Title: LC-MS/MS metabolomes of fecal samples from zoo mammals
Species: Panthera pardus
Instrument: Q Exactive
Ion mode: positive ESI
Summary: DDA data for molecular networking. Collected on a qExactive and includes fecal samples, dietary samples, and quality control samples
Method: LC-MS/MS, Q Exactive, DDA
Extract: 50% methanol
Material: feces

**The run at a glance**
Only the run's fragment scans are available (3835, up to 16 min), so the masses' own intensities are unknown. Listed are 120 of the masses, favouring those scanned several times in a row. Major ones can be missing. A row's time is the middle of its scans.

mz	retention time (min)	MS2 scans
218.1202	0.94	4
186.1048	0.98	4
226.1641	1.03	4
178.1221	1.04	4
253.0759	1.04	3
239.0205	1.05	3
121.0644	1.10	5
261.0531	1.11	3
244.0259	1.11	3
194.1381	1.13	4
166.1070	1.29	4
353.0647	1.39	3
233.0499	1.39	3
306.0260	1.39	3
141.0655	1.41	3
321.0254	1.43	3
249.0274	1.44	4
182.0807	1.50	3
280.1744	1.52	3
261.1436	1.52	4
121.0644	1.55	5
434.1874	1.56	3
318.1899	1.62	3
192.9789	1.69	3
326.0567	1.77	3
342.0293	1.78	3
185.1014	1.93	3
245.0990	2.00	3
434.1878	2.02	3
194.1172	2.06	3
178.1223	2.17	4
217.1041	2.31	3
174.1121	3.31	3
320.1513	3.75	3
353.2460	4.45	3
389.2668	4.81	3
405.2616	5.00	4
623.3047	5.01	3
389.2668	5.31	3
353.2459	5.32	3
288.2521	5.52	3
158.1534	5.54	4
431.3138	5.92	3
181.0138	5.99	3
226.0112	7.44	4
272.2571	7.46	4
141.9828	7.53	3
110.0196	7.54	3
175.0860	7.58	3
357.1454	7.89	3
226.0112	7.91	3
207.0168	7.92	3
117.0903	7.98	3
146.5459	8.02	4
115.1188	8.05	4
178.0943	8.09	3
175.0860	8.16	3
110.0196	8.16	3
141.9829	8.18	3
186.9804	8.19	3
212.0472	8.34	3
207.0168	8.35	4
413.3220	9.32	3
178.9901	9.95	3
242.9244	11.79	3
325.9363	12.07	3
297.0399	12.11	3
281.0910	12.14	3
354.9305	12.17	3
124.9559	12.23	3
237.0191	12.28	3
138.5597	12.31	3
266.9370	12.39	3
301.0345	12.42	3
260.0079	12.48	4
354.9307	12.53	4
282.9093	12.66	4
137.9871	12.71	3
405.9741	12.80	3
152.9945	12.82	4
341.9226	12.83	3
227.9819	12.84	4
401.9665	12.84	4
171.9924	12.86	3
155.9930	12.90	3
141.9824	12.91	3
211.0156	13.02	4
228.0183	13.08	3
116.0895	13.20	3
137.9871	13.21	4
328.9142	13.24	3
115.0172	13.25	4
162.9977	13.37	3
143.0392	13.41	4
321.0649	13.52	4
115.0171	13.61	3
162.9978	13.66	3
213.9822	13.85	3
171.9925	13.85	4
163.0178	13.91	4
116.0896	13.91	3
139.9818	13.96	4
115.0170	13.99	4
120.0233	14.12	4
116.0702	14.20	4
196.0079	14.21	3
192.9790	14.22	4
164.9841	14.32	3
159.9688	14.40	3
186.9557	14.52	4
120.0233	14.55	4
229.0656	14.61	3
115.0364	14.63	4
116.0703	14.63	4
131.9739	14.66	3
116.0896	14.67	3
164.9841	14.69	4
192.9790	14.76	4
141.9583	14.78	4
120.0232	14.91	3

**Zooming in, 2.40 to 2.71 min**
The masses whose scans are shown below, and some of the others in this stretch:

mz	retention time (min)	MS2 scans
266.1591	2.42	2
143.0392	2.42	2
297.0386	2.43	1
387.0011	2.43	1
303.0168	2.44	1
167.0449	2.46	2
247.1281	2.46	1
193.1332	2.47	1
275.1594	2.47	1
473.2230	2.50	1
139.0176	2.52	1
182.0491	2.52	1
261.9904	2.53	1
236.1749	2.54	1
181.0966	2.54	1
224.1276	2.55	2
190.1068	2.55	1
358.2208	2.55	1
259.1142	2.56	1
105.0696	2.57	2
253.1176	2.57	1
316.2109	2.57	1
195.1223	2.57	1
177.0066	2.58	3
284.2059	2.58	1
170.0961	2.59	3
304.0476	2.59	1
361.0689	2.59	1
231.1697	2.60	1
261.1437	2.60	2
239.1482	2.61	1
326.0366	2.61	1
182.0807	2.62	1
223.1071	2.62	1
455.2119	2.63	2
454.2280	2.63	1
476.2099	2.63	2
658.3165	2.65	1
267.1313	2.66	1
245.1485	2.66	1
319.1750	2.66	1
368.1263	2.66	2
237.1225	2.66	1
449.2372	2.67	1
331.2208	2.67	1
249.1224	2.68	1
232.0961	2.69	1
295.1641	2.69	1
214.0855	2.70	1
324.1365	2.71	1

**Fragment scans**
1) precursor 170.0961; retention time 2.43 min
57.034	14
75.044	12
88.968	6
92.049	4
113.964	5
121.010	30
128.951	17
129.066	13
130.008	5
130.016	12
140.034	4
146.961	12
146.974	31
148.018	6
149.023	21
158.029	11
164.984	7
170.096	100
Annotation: Tentative composition C12H12N+. This scan alone may not settle the call. Some main peaks are unassigned, so the spectrum may be mixed.

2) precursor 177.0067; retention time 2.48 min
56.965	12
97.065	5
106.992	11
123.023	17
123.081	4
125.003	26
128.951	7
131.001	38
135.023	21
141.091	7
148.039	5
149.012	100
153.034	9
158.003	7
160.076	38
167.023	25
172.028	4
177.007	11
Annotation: Reads as calcium adduct ion (CaC5H8NO2Na+). Estimated probability 0.93.

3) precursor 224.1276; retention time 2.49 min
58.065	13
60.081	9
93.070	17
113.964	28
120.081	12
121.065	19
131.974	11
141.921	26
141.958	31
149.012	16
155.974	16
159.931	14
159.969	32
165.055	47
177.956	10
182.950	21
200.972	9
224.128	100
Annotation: Tentative composition C12H18NO3+. This scan alone may not settle the call.

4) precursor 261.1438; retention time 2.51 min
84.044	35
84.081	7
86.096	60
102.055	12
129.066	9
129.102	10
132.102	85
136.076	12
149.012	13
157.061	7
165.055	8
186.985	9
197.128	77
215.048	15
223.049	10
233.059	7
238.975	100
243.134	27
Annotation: Ion C11H21N2O5+, likely [M+H]+ of C11H20N2O5; structure open. This scan alone may not settle the call. Estimated probability 0.88.
Chance of each structure for C11H20N2O5 [M+H]+: glutamylisoleucine, CCC(C)C(NC(=O)C(N)CCC(=O)O)C(=O)O, p=0.06 | gamma-Glu-Ile, CCC(C)C(NC(=O)CCC(N)C(=O)O)C(=O)O, p=0.04 | Glu-Leu, CC(C)CC(NC(=O)C(N)CCC(=O)O)C(=O)O, p=0.04 | none of these, p=0.86

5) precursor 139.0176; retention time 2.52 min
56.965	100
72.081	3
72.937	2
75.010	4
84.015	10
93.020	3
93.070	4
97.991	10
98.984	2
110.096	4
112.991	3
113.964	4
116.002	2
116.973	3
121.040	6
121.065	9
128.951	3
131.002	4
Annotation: Reads as calcium adduct ion (CaC4H7N2O+). Estimated probability 0.92.

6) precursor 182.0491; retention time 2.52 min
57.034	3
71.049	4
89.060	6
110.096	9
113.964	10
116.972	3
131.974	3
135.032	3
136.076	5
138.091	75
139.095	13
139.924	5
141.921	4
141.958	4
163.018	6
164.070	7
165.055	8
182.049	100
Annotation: Tentative composition C6H8N5S+. This spectrum alone may not be enough to confirm it.

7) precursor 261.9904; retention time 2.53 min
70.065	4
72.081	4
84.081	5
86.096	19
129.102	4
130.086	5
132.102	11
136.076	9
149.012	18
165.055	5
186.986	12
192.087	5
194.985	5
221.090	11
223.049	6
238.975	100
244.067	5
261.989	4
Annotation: Unassigned.

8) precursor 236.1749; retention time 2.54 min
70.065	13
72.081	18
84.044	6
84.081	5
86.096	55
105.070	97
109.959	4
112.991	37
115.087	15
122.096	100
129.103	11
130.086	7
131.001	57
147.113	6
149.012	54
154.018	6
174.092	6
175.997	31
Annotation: Tentative composition C13H22N3O+. Another ion of the same compound would help confirm this. Estimated probability 0.61.

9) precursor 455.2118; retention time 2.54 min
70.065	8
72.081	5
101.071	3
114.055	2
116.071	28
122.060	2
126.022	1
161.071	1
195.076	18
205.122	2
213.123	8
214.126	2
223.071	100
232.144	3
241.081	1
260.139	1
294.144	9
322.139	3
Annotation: Tentative composition C20H31N4O8+. Another ion of the same compound would help confirm this. Estimated probability 0.60.

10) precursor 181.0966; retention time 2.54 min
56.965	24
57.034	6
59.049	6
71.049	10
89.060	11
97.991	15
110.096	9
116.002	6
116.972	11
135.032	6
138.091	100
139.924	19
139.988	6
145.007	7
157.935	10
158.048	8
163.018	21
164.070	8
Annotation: Ion formula C9H13N2O2+; adduct and structure open. Estimated probability 0.99.

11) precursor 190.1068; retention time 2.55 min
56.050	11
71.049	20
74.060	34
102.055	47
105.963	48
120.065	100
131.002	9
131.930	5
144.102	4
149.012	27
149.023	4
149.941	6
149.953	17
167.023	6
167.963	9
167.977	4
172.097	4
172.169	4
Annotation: Assigned product ions: 172.097 C8H14NO3+, 120.065 C4H10NO3+, 102.055 C4H8NO2+, 74.060 C3H8NO+, 71.049 C4H7O+, 56.050 C3H6N+. Ion formula C8H16NO4+; adduct and structure open. Estimated probability 1.00.

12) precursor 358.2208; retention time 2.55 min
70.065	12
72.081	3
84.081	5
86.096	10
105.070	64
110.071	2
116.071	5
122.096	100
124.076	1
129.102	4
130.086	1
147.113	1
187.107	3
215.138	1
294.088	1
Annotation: Tentative composition C18H32NO6+. Estimated probability 0.56.
Chance of each structure for C18H31NO6 [M+H]+: CCCOCC(O)C=CC1CCCC(=O)N1CCCCOCC(=O)O, p=0.06 | CCOC(=O)C1OC(COC(=O)C(C)(C)C)C(C)C(C)C1NC(C)=O, p=0.04 | none of these, p=0.90

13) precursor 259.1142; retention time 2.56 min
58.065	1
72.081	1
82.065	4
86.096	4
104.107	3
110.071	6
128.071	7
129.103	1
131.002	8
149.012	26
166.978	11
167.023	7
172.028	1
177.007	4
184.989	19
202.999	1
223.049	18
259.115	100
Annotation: No confident match or formula.

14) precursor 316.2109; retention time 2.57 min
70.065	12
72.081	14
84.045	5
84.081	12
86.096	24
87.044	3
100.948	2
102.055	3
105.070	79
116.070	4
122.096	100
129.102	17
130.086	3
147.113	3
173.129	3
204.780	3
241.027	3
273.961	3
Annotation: Tentative composition C16H30NO5+. This spectrum alone may not be enough to confirm it. Estimated probability 0.62.

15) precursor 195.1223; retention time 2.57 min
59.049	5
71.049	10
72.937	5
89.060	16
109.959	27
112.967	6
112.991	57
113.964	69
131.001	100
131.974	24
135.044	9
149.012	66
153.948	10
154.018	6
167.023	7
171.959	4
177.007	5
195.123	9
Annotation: Tentative composition C8H19O5+. Some main peaks are unassigned, so the spectrum may be mixed.

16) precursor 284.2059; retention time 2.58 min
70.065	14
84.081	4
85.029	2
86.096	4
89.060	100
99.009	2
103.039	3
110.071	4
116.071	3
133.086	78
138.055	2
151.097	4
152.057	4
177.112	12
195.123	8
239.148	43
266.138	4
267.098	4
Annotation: [M+NH4]+ of C12H26O6; best candidate, uncertain: 3,6,9,12,15-Pentaoxaheptadecan-1-ol, CCOCCOCCOCCOCCOCCO. Estimated probability 0.53. Class: Organooxygen compounds.
Chance of each structure for C12H26O6 [M+NH4]+: 3,6,9,12,15-Pentaoxaheptadecan-1-ol, CCOCCOCCOCCOCCOCCO, p=0.53 | none of these, p=0.47

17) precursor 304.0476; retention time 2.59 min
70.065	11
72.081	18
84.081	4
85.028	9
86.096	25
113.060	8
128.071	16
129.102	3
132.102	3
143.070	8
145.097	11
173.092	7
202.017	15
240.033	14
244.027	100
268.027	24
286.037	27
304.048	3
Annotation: Tentative composition C11H14NO7S+. Estimated probability 0.74.

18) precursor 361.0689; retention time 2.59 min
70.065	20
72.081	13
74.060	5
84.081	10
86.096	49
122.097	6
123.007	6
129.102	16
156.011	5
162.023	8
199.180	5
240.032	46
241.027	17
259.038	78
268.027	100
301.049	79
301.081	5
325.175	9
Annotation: Formula candidates: C13H17N2O8S+, score 0.78. Top candidate: [M+H]+ of C13H16N2O8S. Losses from the precursor: C2H4O2 to 301.049. Small ions: 129.102 C6H13N2O+, 86.096 C5H12N+, 84.081 C5H10N+, 72.081 C4H10N+, 70.065 C4H8N+.

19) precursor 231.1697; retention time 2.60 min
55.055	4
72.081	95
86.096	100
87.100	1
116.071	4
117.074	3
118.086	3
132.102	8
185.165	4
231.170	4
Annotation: Marker ions: 86.096 leucine/isoleucine immonium, 72.081 valine immonium. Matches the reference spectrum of ValylIsoleucine. Formula C11H22N2O3, ion [M+H]+, structure CCC(C)C(NC(=O)C(N)C(C)C)C(=O)O. Alternative with the same formula: Leucylvaline (CC(C)CC(N)C(=O)NC(C(=O)O)C(C)C).

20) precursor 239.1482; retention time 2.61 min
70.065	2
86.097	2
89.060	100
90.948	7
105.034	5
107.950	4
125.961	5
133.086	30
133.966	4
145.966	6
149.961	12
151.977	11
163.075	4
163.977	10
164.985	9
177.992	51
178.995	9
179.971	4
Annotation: Ion formula C10H23O6+; adduct and structure open. Estimated probability 0.97. Class: Organooxygen compounds. Possibly formed in the source.

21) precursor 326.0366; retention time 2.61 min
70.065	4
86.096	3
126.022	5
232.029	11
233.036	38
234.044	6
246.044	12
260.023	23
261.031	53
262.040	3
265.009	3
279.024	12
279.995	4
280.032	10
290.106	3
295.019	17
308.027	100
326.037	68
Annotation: Fragments: 308.027 C11H10N5O2S2+, 260.023 C10H6N5O2S+, 246.044 C10H8N5OS+. Likely Urothion, CSc1c(C(O)CO)sc2nc3nc(N)[nH]c(=O)c3nc12 (C11H11N5O3S2, [M+H]+). Estimated probability 0.77.
Chance of each structure for C11H11N5O3S2 [M+H]+: Urothion, CSc1c(C(O)CO)sc2nc3nc(N)[nH]c(=O)c3nc12, p=0.77 | none of these, p=0.23

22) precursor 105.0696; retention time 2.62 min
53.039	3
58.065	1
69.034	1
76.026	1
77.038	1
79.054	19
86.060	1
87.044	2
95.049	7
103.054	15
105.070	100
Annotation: Ion formula C8H9+; adduct and structure open.

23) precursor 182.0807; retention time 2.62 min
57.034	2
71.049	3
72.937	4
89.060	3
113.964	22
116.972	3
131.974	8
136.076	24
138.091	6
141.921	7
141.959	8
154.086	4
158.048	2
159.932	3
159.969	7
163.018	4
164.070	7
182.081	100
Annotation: Tentative composition C9H12NO3+. This scan alone may not settle the call.

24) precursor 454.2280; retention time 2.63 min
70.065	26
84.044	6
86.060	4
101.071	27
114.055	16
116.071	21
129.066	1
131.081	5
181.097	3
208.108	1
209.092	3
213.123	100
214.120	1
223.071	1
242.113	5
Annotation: Ion formula C20H32N5O7+; adduct and structure open. Estimated probability 0.98.

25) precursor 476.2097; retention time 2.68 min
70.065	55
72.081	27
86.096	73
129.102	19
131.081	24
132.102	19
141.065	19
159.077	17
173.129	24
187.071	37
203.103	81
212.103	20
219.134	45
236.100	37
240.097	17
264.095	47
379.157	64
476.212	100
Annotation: Ion C20H31N5NaO7+, likely [M+Na]+ of C20H31N5O7; structure open. This scan alone may not settle the call. Estimated probability 0.91.
Chance of each structure for C20H31N5O7 [M+Na]+: NC(=O)CCC(NC(=O)C1CC(O)CN1)C(=O)N1CCCC1C(=O)N1CCCC1C(=O)O (in silico), p=0.10 | CC(=O)NC(C)C(=O)NC(CCC(N)=O)C(=O)N1CCCC1C(=O)N1CCCC1C(=O)O (in silico), p=0.05 | none of these, p=0.85

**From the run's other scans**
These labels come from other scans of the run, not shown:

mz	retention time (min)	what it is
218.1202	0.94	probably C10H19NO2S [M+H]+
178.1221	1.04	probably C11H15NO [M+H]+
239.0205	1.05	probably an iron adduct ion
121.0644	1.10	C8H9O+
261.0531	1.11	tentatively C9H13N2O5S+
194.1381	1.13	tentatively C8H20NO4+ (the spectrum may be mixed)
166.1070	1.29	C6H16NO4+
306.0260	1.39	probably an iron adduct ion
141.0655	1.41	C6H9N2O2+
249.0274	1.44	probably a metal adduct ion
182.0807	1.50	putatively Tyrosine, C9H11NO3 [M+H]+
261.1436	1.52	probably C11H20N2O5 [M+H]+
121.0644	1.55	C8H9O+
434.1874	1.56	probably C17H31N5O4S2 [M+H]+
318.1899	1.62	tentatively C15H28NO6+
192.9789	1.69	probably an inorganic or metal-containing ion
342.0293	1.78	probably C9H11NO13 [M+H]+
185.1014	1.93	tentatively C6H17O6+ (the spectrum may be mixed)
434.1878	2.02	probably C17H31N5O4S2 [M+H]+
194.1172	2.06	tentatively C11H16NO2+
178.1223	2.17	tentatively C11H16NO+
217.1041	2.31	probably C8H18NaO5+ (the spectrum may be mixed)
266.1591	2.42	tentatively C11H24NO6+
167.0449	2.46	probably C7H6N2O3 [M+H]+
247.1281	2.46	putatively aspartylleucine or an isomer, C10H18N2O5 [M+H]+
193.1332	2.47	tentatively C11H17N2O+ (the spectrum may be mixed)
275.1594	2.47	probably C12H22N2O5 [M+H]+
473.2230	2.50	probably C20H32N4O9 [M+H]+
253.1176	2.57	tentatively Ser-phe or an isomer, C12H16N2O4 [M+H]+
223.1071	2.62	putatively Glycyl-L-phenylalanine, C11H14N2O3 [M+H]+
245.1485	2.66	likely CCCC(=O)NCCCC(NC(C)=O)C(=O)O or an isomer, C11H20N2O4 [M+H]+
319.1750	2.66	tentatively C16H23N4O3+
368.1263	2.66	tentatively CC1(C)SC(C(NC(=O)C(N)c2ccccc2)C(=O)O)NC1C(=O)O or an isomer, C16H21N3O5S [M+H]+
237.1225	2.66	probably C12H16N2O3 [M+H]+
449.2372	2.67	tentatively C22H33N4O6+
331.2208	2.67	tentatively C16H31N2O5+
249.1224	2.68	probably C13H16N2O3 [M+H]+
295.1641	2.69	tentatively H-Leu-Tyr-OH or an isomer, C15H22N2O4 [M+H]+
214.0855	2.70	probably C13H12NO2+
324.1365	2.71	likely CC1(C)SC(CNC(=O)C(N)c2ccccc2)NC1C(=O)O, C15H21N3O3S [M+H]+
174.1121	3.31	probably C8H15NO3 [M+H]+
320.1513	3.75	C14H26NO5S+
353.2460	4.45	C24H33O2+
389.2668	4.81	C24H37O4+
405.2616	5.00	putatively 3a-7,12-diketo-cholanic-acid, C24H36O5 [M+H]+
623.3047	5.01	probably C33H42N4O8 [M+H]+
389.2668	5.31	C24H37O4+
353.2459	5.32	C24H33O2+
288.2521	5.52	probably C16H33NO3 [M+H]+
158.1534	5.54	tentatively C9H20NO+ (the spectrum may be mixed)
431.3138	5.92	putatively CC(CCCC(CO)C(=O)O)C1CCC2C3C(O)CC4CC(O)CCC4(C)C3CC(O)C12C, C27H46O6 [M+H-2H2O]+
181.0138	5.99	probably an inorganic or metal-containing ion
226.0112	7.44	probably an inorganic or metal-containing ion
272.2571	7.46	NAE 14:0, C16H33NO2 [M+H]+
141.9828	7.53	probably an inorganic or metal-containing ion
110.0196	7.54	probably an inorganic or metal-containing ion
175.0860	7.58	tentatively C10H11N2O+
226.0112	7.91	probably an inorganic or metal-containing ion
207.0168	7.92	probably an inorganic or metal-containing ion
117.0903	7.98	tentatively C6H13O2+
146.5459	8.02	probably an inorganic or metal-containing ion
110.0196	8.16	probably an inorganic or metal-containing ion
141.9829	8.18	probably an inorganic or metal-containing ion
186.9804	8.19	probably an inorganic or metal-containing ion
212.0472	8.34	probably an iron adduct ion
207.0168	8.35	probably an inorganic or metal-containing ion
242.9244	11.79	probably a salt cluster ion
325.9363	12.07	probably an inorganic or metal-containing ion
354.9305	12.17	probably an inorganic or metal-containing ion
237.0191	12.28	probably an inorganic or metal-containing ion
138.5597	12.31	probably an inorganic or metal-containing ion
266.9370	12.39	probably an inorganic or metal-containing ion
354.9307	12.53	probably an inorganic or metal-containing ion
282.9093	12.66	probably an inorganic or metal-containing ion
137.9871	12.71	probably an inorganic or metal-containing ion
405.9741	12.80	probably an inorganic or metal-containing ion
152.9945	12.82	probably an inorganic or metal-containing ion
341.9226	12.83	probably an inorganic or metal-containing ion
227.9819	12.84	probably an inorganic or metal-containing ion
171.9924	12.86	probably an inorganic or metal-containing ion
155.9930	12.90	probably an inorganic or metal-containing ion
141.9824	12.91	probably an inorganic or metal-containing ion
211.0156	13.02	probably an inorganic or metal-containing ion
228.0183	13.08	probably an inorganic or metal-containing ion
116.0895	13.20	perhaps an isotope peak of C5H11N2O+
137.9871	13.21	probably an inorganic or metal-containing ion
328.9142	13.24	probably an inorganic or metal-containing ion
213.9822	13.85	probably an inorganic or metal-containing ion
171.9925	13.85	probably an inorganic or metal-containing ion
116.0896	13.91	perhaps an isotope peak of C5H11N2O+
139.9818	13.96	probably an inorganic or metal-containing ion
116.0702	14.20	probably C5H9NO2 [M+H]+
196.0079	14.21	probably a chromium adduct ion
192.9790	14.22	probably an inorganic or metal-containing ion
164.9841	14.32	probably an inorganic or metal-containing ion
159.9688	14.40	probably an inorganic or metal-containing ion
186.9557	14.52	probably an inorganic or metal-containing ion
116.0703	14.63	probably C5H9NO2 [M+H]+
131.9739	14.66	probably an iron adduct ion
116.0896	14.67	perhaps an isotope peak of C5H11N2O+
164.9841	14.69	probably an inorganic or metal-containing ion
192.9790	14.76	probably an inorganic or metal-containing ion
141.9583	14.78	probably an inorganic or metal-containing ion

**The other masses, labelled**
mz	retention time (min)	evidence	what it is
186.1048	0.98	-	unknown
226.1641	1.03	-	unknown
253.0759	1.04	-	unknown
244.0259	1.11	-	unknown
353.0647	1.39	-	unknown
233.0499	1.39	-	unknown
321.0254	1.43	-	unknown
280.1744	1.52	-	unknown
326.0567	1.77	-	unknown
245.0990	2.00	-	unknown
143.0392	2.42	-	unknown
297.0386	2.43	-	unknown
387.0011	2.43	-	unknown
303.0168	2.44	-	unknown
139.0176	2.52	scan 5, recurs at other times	probably a calcium adduct ion (perhaps background, or a peak's tail)
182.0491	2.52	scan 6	tentatively C6H8N5S+
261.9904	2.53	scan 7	unknown
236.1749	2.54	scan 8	tentatively C13H22N3O+
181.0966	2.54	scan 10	C9H13N2O2+
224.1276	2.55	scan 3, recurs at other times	tentatively C12H18NO3+ (perhaps background, or a peak's tail)
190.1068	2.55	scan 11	C8H16NO4+
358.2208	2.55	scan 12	tentatively C18H32NO6+
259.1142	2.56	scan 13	unknown
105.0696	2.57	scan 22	probably C8H9+
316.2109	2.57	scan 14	tentatively C16H30NO5+
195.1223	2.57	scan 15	tentatively C8H19O5+ (the spectrum may be mixed)
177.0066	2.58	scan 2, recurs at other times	probably a calcium adduct ion (perhaps background, or a peak's tail)
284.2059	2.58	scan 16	tentatively 3,6,9,12,15-Pentaoxaheptadecan-1-ol, C12H26O6 [M+NH4]+, usually a lab contaminant
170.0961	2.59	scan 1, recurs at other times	tentatively C12H12N+ (the spectrum may be mixed) (perhaps background, or a peak's tail)
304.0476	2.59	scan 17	tentatively C11H14NO7S+
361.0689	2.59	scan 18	unknown
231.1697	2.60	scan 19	putatively ValylIsoleucine or an isomer, C11H22N2O3 [M+H]+
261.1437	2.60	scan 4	probably C11H20N2O5 [M+H]+
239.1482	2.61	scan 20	C10H23O6+
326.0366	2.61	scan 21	likely Urothion, C11H11N5O3S2 [M+H]+
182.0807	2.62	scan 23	tentatively C9H12NO3+
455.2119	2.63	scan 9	tentatively C20H31N4O8+
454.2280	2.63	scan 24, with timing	probably [M+H]+ of the molecule that gives 476.2099 (C20H31N5O7)
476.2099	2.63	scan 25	probably C20H31N5O7 [M+Na]+
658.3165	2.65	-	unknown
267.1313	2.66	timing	probably [M+Na]+ of the molecule that gives 245.1485 (likely CCCC(=O)NCCCC(NC(C)=O)C(=O)O or an isomer)
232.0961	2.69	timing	probably [M+H-NH3]+ of the molecule that gives 249.1224 (C13H16N2O3)
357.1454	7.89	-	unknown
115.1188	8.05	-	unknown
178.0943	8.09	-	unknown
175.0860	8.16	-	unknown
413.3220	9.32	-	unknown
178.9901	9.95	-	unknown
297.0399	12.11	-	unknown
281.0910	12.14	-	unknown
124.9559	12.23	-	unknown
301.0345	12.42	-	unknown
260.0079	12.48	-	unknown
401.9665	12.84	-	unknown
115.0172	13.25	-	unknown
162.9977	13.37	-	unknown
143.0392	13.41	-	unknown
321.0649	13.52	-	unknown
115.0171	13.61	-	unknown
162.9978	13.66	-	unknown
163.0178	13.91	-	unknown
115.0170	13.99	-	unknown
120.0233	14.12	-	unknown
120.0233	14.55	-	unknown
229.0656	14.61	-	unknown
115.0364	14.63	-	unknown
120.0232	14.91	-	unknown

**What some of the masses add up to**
- At 2.63 min, 2 masses probably come from one molecule, C20H31N5O7: 476.2099 [M+Na]+ and 454.2280 [M+H]+.
- At 2.66 min, 2 masses probably come from one molecule, likely CCCC(=O)NCCCC(NC(C)=O)C(=O)O or an isomer (C11H20N2O4): 245.1485 [M+H]+ and 267.1313 [M+Na]+.
- At 2.68 min, 2 masses probably come from one molecule, C13H16N2O3: 249.1224 [M+H]+ and 232.0961 [M+H-NH3]+.